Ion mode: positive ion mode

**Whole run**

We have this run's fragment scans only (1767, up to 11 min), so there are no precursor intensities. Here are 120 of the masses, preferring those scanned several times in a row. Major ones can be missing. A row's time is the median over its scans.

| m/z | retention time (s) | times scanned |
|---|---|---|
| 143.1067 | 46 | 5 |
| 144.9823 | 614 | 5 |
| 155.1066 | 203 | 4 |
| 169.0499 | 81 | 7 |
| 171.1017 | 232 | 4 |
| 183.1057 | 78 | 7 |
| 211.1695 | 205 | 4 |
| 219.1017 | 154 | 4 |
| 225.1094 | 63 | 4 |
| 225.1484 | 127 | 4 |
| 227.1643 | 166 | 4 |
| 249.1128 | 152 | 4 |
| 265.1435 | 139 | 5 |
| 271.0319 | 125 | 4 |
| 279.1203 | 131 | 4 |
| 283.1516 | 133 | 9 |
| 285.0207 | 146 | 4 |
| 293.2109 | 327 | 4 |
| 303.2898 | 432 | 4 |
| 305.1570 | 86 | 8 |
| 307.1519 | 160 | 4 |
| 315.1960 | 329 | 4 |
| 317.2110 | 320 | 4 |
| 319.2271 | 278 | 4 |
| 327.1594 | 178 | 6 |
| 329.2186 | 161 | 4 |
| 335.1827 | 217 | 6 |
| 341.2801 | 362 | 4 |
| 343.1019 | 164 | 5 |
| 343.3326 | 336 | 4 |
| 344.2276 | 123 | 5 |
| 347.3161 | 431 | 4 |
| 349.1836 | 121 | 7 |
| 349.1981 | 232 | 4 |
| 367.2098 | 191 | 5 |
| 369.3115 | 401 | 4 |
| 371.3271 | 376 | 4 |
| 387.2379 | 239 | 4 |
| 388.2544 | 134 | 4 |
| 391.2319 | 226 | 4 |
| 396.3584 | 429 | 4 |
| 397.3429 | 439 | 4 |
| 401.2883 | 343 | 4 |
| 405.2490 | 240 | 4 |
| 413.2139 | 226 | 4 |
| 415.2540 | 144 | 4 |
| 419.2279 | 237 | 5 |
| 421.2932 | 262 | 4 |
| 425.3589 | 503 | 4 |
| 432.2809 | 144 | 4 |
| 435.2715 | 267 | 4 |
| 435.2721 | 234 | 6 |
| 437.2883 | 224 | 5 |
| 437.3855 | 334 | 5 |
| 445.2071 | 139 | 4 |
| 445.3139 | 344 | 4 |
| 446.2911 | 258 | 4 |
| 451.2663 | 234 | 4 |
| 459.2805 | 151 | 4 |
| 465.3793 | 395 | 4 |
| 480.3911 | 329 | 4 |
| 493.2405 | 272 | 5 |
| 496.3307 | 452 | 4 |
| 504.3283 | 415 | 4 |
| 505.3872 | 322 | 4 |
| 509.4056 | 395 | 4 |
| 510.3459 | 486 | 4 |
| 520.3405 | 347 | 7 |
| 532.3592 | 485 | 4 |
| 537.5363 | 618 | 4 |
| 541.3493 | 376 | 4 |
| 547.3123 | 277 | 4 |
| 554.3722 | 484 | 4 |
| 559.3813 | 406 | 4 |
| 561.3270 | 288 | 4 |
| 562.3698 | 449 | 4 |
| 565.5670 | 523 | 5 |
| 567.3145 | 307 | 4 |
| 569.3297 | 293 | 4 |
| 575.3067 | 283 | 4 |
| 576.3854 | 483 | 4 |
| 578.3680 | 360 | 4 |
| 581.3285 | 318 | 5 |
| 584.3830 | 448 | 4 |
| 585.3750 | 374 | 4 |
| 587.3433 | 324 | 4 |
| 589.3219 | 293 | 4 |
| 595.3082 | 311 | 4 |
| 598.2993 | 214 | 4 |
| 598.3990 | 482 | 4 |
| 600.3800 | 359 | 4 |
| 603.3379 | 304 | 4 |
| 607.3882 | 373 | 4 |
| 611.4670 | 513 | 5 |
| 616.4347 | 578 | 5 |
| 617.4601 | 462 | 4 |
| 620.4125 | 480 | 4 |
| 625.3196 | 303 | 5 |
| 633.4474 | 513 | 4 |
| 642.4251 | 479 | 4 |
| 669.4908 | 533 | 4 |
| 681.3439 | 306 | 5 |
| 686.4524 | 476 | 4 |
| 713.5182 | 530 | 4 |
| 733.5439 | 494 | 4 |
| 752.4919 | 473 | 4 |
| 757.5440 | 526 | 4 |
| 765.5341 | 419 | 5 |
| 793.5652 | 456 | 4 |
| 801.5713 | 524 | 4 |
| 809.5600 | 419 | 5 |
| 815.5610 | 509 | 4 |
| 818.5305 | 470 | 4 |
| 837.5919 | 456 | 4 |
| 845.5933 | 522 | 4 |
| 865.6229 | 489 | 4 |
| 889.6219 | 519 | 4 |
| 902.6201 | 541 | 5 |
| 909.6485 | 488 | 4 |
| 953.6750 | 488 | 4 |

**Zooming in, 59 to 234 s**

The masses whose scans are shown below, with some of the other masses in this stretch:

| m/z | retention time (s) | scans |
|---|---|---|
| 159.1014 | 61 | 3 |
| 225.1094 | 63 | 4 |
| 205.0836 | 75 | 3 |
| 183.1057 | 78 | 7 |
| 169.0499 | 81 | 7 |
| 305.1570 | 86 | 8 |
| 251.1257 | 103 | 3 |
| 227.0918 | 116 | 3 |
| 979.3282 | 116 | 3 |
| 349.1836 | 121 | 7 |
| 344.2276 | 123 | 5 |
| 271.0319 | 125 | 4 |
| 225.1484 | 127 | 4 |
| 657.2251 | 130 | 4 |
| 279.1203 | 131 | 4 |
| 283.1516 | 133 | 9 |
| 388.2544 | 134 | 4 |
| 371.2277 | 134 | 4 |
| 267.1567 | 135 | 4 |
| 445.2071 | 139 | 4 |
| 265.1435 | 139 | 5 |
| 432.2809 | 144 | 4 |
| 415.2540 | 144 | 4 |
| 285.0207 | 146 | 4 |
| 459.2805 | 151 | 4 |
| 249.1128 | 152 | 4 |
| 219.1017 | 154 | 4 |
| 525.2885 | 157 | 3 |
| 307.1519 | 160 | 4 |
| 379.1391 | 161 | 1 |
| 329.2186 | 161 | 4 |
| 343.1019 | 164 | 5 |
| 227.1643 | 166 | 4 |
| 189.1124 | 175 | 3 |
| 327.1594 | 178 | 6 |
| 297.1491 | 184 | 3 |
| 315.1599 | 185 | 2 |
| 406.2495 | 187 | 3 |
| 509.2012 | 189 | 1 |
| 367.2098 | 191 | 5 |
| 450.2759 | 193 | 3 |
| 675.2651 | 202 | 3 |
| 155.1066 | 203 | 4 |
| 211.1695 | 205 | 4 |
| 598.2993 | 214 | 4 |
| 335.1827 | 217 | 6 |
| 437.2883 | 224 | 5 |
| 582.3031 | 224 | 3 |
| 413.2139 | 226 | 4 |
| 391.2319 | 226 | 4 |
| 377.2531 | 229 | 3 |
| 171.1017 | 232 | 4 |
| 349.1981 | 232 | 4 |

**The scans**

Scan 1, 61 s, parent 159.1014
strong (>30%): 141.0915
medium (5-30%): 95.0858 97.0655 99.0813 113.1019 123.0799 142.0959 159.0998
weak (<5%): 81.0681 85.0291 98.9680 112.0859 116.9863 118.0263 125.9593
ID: Ion C8H15O3+, likely [M+H]+ of C8H14O3; structure open.
Chance of each structure for C8H14O3 [M+H]+:
- 7-keto-n-caprylic acid, CC(=O)CCCCCC(=O)O 0.10
- something else 0.90
Assigned peaks:
- 85.0291 = C4H5O2+ loss of C4H10O
- 95.0858 = C7H11+ loss of CH2O2 + H2O
- 97.0655 = C6H9O+ loss of C2H6O2
- 99.0813 = C6H11O+ loss of C2H4O2
- 123.0799 = C8H11O+ loss of 2 H2O
- 141.0915 = C8H13O2+ loss of H2O
- 159.0998 = precursor

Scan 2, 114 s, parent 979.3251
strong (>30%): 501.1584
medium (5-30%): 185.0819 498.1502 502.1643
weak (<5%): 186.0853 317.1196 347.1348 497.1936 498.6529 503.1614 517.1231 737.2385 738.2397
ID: Composition C40H60NaO26+; not identified further.

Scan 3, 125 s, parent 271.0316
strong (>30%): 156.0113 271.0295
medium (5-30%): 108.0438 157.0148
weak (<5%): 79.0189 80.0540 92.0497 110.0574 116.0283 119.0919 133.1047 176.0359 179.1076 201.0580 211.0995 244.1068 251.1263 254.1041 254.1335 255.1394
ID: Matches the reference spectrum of sulfamethizole. Formula C9H10N4O2S2, ion [M+H]+, structure Cc1nnc(NS(=O)(=O)c2ccc(N)cc2)s1.
Assigned peaks:
- 92.0497 = C6H6N+ (piece *c1ccc(N)cc1)
- 108.0438 = C6H6NO+ loss of C3H5N3OS2
- 116.0283 = C3H6N3S+ loss of C6H5NO2S
- 156.0113 = C6H6NO2S+ (piece *S(=O)(=O)c1ccc(N)cc1)
- 271.0295 = precursor

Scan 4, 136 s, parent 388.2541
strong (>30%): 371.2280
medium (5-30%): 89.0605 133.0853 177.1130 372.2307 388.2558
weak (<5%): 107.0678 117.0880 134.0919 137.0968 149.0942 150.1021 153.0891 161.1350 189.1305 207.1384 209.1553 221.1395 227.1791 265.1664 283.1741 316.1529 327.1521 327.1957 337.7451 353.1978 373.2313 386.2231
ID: Likely Octaethylene glycol, OCCOCCOCCOCCOCCOCCOCCOCCO (C16H34O9, [M+NH4]+). Class: Organooxygen compounds.
Chance of each structure for C16H34O9 [M+NH4]+:
- Octaethylene glycol, OCCOCCOCCOCCOCCOCCOCCOCCO 0.88
- something else 0.12
Assigned peaks:
- 89.0605 = C4H9O2+ (piece *CCOCCO)
- 133.0853 = C6H13O3+ (piece *CCOCCOCCO)
- 177.1130 = C8H17O4+ (piece *CCOCCOCCOCCO)
- 371.2280 = C16H35O9+ loss of NH3
- 388.2558 = precursor

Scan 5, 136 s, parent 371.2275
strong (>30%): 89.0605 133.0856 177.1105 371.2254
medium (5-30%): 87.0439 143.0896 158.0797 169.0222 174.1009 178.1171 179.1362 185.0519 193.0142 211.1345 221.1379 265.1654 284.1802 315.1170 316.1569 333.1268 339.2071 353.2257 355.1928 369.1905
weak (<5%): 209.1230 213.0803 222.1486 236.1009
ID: Comes out with scan 4, and the two masses fit one molecule, C16H34O9, as [M+NH4]+ there and [M+H]+ here. That would make the ion C16H35O9+.
Assigned peaks:
- 87.0439 = C4H7O2+
- 89.0605 = C4H9O2+
- 133.0856 = C6H13O3+
- 221.1379 = C10H21O5+ loss of C6H14O4
- 265.1654 = C12H25O6+ loss of C4H10O3
- 371.2254 = precursor

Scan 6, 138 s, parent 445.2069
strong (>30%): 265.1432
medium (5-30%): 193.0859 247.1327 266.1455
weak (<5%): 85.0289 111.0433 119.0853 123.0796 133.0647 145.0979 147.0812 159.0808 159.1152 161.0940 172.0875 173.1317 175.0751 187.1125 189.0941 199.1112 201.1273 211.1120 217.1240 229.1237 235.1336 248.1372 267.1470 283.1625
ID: C21H32O10, [M+H]+: CC(C=CC1(O)C2(C)COC1(C)CC(OC1OC(CO)C(O)C(O)C1O)C2)=CC(=O)O or an isomer (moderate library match).
Assigned peaks:
- 85.0289 = C4H5O2+
- 111.0433 = C6H7O2+
- 187.1125 = C13H15O+
- 193.0859 = C11H13O3+
- 199.1112 = C14H15O+
- 211.1120 = C15H15O+
- 235.1336 = C14H19O3+
- 247.1327 = C15H19O3+ loss of C6H14O7
- 265.1432 = C15H21O4+ loss of C6H12O6

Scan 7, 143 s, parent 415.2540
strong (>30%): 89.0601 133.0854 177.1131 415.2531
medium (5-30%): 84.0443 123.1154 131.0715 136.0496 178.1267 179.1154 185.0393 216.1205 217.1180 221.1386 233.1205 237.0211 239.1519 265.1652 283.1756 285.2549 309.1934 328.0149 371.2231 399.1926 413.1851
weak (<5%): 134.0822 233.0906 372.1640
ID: Likely Nonaethylene glycol, OCCOCCOCCOCCOCCOCCOCCOCCOCCO (C18H38O10, [M+H]+).
Chance of each structure for C18H38O10 [M+H]+:
- Nonaethylene glycol, OCCOCCOCCOCCOCCOCCOCCOCCOCCO 0.82
- OCCOCCOCCOCC(COCCO)COCCOCCOCCO 0.06
- OCCOCCOCCOCCOCCOCC(O)CCC(CO)(CO)CO 0.03
- something else 0.09
Assigned peaks:
- 89.0601 = C4H9O2+ (piece *CCOCCO)
- 133.0854 = C6H13O3+ (piece *CCOCCOCCO)
- 177.1131 = C8H17O4+ (piece *CCOCCOCCOCCO)
- 221.1386 = C10H21O5+ (piece *CCOCCOCCOCCOCCO)
- 265.1652 = C12H25O6+ (piece *CCOCCOCCOCCOCCOCCO)
- 283.1756 = C12H27O7+ (piece *OCCOCCOCCOCCOCCOCCO)
- 415.2531 = precursor

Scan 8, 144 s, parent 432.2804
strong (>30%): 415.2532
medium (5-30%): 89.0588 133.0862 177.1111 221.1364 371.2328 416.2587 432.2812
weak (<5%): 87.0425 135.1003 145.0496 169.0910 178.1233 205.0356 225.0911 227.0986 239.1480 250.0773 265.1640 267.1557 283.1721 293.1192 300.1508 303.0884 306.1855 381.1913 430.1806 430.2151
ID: Comes out with scan 7, and together they fit one molecule, C18H38O10, as [M+H]+ there and [M+NH4]+ here. So this ion is probably C18H42NO10+.
Assigned peaks:
- 89.0588 = C4H9O2+
- 133.0862 = C6H13O3+
- 415.2532 = C18H39O10+ loss of NH3
- 432.2812 = precursor

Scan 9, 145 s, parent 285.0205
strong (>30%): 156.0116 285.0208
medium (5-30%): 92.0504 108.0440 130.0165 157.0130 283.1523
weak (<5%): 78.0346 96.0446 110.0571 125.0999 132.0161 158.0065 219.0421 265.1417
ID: [M+H]+, C10H9ClN4O2S, Nc1ccc(S(=O)(=O)Nc2ccc(Cl)nn2)cc1, Sulfachloropyridazine [level 2] Ambiguous: Sulfaclozine (Nc1ccc(S(=O)(=O)Nc2cncc(Cl)n2)cc1) fits too.
Assigned peaks:
- 92.0504 = C6H6N+ loss of C4H4ClN3O2S
- 108.0440 = C6H6NO+ loss of C4H4ClN3OS
- 130.0165 = C4H5ClN3+ loss of C6H5NO2S
- 156.0116 = C6H6NO2S+ loss of C4H4ClN3
- 285.0208 = precursor

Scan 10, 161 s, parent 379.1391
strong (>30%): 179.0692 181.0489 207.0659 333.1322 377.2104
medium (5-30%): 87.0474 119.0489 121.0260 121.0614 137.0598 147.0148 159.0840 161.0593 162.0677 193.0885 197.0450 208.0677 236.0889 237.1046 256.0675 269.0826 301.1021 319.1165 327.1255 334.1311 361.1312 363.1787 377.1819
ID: Composition C19H23O8+; not identified further.
Chance of each structure for C19H22O8 [M+H]+:
- COc1cc(O)c2c(c1)C(O)C(O)CC1OC1C(=O)C=CCC(C)OC2=O 0.10
- COC(=O)c1ccc(OC(CO)C(O)c2ccc(O)c(OC)c2)c(OC)c1 0.03
- something else 0.87
Assigned peaks:
- 119.0489 = C8H7O+
- 137.0598 = C8H9O2+
- 161.0593 = C10H9O2+
- 162.0677 = C10H10O2+•
- 181.0489 = C9H9O4+ loss of C10H14O4
- 197.0450 = C9H9O5+ loss of C10H14O3
- 207.0659 = C11H11O4+ loss of C8H12O4
- 319.1165 = C17H19O6+ loss of C2H4O2
- 333.1322 = C18H21O6+ loss of CH2O2

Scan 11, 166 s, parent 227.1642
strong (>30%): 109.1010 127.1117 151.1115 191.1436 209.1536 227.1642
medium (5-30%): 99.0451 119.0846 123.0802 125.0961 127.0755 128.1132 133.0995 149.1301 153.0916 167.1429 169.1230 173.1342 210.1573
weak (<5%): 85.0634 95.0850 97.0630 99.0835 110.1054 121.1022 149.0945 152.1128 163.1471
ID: Ion C13H23O3+, likely [M+H]+ of C13H22O3; structure open.
Chance of each structure for C13H22O3 [M+H]+:
- 6,6-dimethyl-2,5,10-undecanetrione, CC(=O)CCCC(C)(C)C(=O)CCC(C)=O 0.19
- something else 0.81
Assigned peaks:
- 95.0850 = C7H11+ loss of C6H12O3
- 99.0451 = C5H7O2+ loss of C8H16O
- 109.1010 = C8H13+ loss of C5H10O3
- 119.0846 = C9H11+
- 123.0802 = C8H11O+ loss of C5H12O2
- 125.0961 = C8H13O+ loss of C5H10O2
- 127.0755 = C7H11O2+ loss of C6H12O
- 127.1117 = C8H15O+ loss of C5H8O2
- 151.1115 = C10H15O+ loss of C3H8O2
- 153.0916 = C9H13O2+ loss of C4H10O
- 167.1429 = C11H19O+ loss of C2H4O2
- 169.1230 = C10H17O2+ loss of C3H6O
- 191.1436 = C13H19O+ loss of 2 H2O
- 209.1536 = C13H21O2+ loss of H2O
- 227.1642 = precursor

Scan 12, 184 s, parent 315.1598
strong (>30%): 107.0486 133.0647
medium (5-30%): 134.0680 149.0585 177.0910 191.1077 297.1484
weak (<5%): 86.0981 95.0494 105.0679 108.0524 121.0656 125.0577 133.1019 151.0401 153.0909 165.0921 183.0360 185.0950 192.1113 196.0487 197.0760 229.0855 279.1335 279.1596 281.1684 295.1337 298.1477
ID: Formula C19H22O4, ion [M+H]+. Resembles Platyphyllonol (O=C(CCc1ccc(O)cc1)CC(O)CCc1ccc(O)cc1) but not peak for peak; possibly an isomer.
Assigned peaks:
- 107.0486 = C7H7O+
- 121.0656 = C8H9O+ loss of C11H14O3
- 133.0647 = C9H9O+ loss of C10H14O3

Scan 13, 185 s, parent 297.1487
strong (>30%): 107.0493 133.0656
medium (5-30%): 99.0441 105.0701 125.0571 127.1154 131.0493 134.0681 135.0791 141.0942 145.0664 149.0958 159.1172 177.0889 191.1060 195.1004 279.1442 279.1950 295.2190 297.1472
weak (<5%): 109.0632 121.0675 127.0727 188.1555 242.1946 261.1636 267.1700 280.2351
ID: Comes out with scan 12, and together they fit one molecule, C19H22O4, as [M+H]+ there and [M+H-H2O]+ here. That would make the ion C19H21O3+.
Assigned peaks:
- 99.0441 = C5H7O2+ loss of C14H14O
- 105.0701 = C8H9+ loss of C11H12O3
- 107.0493 = C7H7O+ loss of C12H14O2
- 131.0493 = C9H7O+ loss of C10H14O2
- 133.0656 = C9H9O+ loss of C10H12O2
- 149.0958 = C10H13O+ loss of C9H8O2
- 159.1172 = C12H15+ loss of C7H6O3
- 191.1060 = C12H15O2+ loss of C7H6O
- 297.1472 = precursor

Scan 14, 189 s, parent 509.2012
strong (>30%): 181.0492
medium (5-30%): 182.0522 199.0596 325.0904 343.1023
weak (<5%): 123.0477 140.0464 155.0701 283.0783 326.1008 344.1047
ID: Ion C25H33O11+, likely [M+H]+ of C25H32O11; structure open. Class: Tannins.
Assigned peaks:
- 181.0492 = C9H9O4+
- 199.0596 = C9H11O5+
- 325.0904 = C15H17O8+ loss of C10H16O3
- 343.1023 = C15H19O9+ loss of C10H14O2

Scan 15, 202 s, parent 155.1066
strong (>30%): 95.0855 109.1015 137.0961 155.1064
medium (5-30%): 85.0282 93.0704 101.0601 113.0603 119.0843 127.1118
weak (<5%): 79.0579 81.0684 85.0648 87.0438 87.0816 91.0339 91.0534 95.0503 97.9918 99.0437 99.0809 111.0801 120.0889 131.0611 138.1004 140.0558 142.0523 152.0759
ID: Composition C9H15O2+; not identified further.
Assigned peaks:
- 85.0282 = C4H5O2+ loss of C5H10
- 91.0534 = C7H7+
- 93.0704 = C7H9+ loss of C2H6O2
- 95.0855 = C7H11+ loss of C2H4O2
- 99.0437 = C5H7O2+ loss of C4H8
- 99.0809 = C6H11O+ loss of C3H4O
- 101.0601 = C5H9O2+ loss of C4H6
- 109.1015 = C8H13+ loss of CH2O2
- 113.0603 = C6H9O2+ loss of C3H6
- 127.1118 = C8H15O+ loss of CO
- 137.0961 = C9H13O+ loss of H2O
- 155.1064 = precursor

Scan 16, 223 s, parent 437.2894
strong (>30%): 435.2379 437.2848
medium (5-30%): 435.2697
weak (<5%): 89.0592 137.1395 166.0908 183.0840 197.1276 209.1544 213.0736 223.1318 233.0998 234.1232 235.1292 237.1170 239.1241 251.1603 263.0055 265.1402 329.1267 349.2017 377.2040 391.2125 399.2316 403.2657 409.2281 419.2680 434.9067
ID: Small ions: 89.0592 C4H9O2+. No confident formula. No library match.

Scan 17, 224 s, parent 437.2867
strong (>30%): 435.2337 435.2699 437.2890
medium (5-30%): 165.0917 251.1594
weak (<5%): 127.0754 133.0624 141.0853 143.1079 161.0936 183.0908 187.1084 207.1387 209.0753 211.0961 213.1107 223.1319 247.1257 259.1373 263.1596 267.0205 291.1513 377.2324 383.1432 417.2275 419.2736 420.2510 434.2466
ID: Small ions: 165.0917 C10H13O2+, 127.0754 C7H11O2+. No confident formula. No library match.

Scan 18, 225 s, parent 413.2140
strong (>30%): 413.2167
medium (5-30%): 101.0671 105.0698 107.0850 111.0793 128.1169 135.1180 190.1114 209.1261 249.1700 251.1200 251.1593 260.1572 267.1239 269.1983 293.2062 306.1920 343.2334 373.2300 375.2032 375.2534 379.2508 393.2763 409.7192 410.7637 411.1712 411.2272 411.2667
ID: Best ion formula, uncertain: C19H34NaO8+. This ion alone may not settle the call.

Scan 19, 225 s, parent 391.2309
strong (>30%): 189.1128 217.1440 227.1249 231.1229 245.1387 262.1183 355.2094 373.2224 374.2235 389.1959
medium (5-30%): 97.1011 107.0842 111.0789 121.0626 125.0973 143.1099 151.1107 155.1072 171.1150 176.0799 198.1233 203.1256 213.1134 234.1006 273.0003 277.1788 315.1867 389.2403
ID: Best ion formula, uncertain: C20H33F2O5+. A better scan would help confirm this.

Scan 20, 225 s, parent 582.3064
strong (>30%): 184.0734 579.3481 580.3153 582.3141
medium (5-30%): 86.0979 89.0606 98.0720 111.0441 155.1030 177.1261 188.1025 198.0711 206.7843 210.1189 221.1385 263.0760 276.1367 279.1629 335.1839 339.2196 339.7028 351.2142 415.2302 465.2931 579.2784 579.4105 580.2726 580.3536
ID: Small ions: 111.0441 C6H7O2+. No confident formula. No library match.

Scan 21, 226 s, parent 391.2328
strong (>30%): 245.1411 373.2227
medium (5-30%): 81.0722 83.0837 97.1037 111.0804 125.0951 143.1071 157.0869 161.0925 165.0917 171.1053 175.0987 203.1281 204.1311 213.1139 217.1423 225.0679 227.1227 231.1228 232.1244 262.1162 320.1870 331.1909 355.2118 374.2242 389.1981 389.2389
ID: Best ion formula, uncertain: C19H35O8+. A better scan would help confirm this.
Chance of each structure for C19H34O8 [M+H]+:
- CCC(CC(C)C(=O)OCC(O)COC(=O)CCCCCCO)C(=O)OC 0.13
- something else 0.87
Assigned peaks:
- 111.0804 = C7H11O+
- 143.1071 = C8H15O2+
- 157.0869 = C8H13O3+
- 165.0917 = C10H13O2+
- 203.1281 = C10H19O4+ loss of C9H16O4
- 231.1228 = C11H19O5+ loss of C8H16O3
- 355.2118 = C19H31O6+ loss of 2 H2O
- 373.2227 = C19H33O7+ loss of H2O

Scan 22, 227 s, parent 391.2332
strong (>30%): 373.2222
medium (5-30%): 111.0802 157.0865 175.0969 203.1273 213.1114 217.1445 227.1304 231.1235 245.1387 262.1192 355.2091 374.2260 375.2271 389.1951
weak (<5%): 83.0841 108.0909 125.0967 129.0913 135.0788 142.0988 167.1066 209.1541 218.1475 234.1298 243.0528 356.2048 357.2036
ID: Best ion formula, uncertain: C19H35O8+.
Assigned peaks:
- 111.0802 = C7H11O+
- 125.0967 = C8H13O+
- 129.0913 = C7H13O2+
- 157.0865 = C8H13O3+
- 175.0969 = C8H15O4+
- 203.1273 = C10H19O4+ loss of C9H16O4
- 213.1114 = C11H17O4+ loss of C8H18O4
- 217.1445 = C11H21O4+ loss of C8H14O4
- 231.1235 = C11H19O5+ loss of C8H16O3
- 245.1387 = C12H21O5+ loss of C7H14O3
- 373.2222 = C19H33O7+ loss of H2O

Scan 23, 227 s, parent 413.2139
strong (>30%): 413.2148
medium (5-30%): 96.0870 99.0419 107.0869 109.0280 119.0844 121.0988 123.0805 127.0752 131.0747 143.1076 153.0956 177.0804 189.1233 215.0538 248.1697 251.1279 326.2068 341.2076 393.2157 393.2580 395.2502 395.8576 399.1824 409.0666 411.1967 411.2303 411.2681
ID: Composition C19H34NaO8+; not identified further. This ion alone may not settle the call.

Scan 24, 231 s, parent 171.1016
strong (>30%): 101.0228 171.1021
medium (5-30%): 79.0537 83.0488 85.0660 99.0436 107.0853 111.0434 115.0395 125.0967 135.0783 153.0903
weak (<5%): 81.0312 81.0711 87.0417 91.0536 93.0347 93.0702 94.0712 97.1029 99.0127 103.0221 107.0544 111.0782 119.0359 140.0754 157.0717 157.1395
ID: Composition C9H15O3+; not identified further.
Assigned peaks:
- 79.0537 = C6H7+ loss of C3H8O3
- 83.0488 = C5H7O+ loss of C4H8O2
- 91.0536 = C7H7+
- 93.0702 = C7H9+ loss of C2H6O3
- 99.0436 = C5H7O2+ loss of C4H8O
- 101.0228 = C4H5O3+ loss of C5H10
- 107.0853 = C8H11+ loss of CH2O2 + H2O
- 111.0434 = C6H7O2+ loss of C3H8O
- 115.0395 = C5H7O3+ loss of C4H8
- 125.0967 = C8H13O+ loss of CH2O2
- 153.0903 = C9H13O2+ loss of H2O
- 171.1021 = precursor

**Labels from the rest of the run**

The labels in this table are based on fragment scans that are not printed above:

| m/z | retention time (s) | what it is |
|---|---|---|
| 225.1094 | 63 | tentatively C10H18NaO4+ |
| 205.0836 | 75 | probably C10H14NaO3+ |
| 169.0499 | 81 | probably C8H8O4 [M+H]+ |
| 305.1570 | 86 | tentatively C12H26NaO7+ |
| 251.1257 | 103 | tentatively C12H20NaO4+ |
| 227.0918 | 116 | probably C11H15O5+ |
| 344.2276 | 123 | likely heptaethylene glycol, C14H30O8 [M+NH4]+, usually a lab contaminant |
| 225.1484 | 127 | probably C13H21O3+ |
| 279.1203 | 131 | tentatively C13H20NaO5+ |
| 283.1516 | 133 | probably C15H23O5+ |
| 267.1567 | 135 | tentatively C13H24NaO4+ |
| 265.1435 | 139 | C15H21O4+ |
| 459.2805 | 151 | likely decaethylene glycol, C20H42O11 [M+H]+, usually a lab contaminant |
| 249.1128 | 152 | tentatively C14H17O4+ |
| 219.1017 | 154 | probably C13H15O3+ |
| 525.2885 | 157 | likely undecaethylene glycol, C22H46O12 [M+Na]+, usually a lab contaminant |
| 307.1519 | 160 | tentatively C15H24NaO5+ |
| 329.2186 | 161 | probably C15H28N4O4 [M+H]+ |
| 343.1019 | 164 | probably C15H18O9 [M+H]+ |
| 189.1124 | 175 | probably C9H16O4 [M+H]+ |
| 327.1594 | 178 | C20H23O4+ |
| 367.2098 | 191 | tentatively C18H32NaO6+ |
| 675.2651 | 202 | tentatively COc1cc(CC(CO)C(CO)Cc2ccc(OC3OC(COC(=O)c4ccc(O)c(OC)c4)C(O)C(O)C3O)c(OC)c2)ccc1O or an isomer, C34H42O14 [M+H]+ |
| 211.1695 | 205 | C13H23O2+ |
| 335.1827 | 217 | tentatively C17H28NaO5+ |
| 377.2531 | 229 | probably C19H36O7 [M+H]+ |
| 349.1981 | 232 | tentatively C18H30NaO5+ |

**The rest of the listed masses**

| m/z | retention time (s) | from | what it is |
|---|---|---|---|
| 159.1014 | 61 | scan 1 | probably C8H14O3 [M+H]+ |
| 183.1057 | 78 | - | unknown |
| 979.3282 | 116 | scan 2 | C40H60NaO26+ |
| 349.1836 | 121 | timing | probably [M+Na]+ of the molecule that gives 344.2276 (likely heptaethylene glycol), usually a lab contaminant |
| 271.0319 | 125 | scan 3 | putatively sulfamethizole, C9H10N4O2S2 [M+H]+, often an added standard |
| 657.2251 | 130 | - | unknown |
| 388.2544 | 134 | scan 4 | likely Octaethylene glycol, C16H34O9 [M+NH4]+, usually a lab contaminant |
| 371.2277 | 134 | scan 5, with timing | probably [M+H]+ of the molecule that gives 388.2544 (likely Octaethylene glycol), usually a lab contaminant |
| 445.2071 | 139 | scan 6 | tentatively CC(C=CC1(O)C2(C)COC1(C)CC(OC1OC(CO)C(O)C(O)C1O)C2)=CC(=O)O or an isomer, C21H32O10 [M+H]+ |
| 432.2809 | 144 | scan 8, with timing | probably [M+NH4]+ of the molecule that gives 415.2540 (likely Nonaethylene glycol), usually a lab contaminant |
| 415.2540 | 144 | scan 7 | likely Nonaethylene glycol, C18H38O10 [M+H]+, usually a lab contaminant |
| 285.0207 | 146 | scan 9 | putatively Sulfachloropyridazine or an isomer, C10H9ClN4O2S [M+H]+, often an added standard |
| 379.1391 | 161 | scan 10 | C19H23O8+ |
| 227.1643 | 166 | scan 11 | probably C13H22O3 [M+H]+ |
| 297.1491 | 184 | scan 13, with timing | probably [M+H-H2O]+ of the molecule that gives 315.1599 (tentatively Platyphyllonol or an isomer) |
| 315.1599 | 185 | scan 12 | tentatively Platyphyllonol or an isomer, C19H22O4 [M+H]+ |
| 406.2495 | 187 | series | likely a PEG-type polymer or detergent, in a series with steps of C2H4O |
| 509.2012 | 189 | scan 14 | probably C25H32O11 [M+H]+ |
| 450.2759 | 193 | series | likely a PEG-type polymer or detergent, in a series with steps of C2H4O |
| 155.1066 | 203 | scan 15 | C9H15O2+ |
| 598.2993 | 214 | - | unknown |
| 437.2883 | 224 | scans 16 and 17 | unknown |
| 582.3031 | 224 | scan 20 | unknown |
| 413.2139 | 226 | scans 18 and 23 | tentatively C19H34NaO8+ |
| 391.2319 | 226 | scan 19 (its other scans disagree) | tentatively C20H33F2O5+ |
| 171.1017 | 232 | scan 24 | C9H15O3+ |

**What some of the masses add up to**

- At 123 s, 2 masses probably come from one molecule, likely heptaethylene glycol (C14H30O8), usually a lab contaminant: 344.2276 [M+NH4]+ and 349.1836 [M+Na]+.
- At 134 s, 2 masses probably come from one molecule, likely Octaethylene glycol (C16H34O9), usually a lab contaminant: 388.2544 [M+NH4]+ and 371.2277 [M+H]+.
- At 144 s, 2 masses probably come from one molecule, likely Nonaethylene glycol (C18H38O10), usually a lab contaminant: 415.2540 [M+H]+ and 432.2809 [M+NH4]+.
- At 185 s, 2 masses probably come from one molecule, tentatively Platyphyllonol or an isomer (C19H22O4): 315.1599 [M+H]+ and 297.1491 [M+H-H2O]+.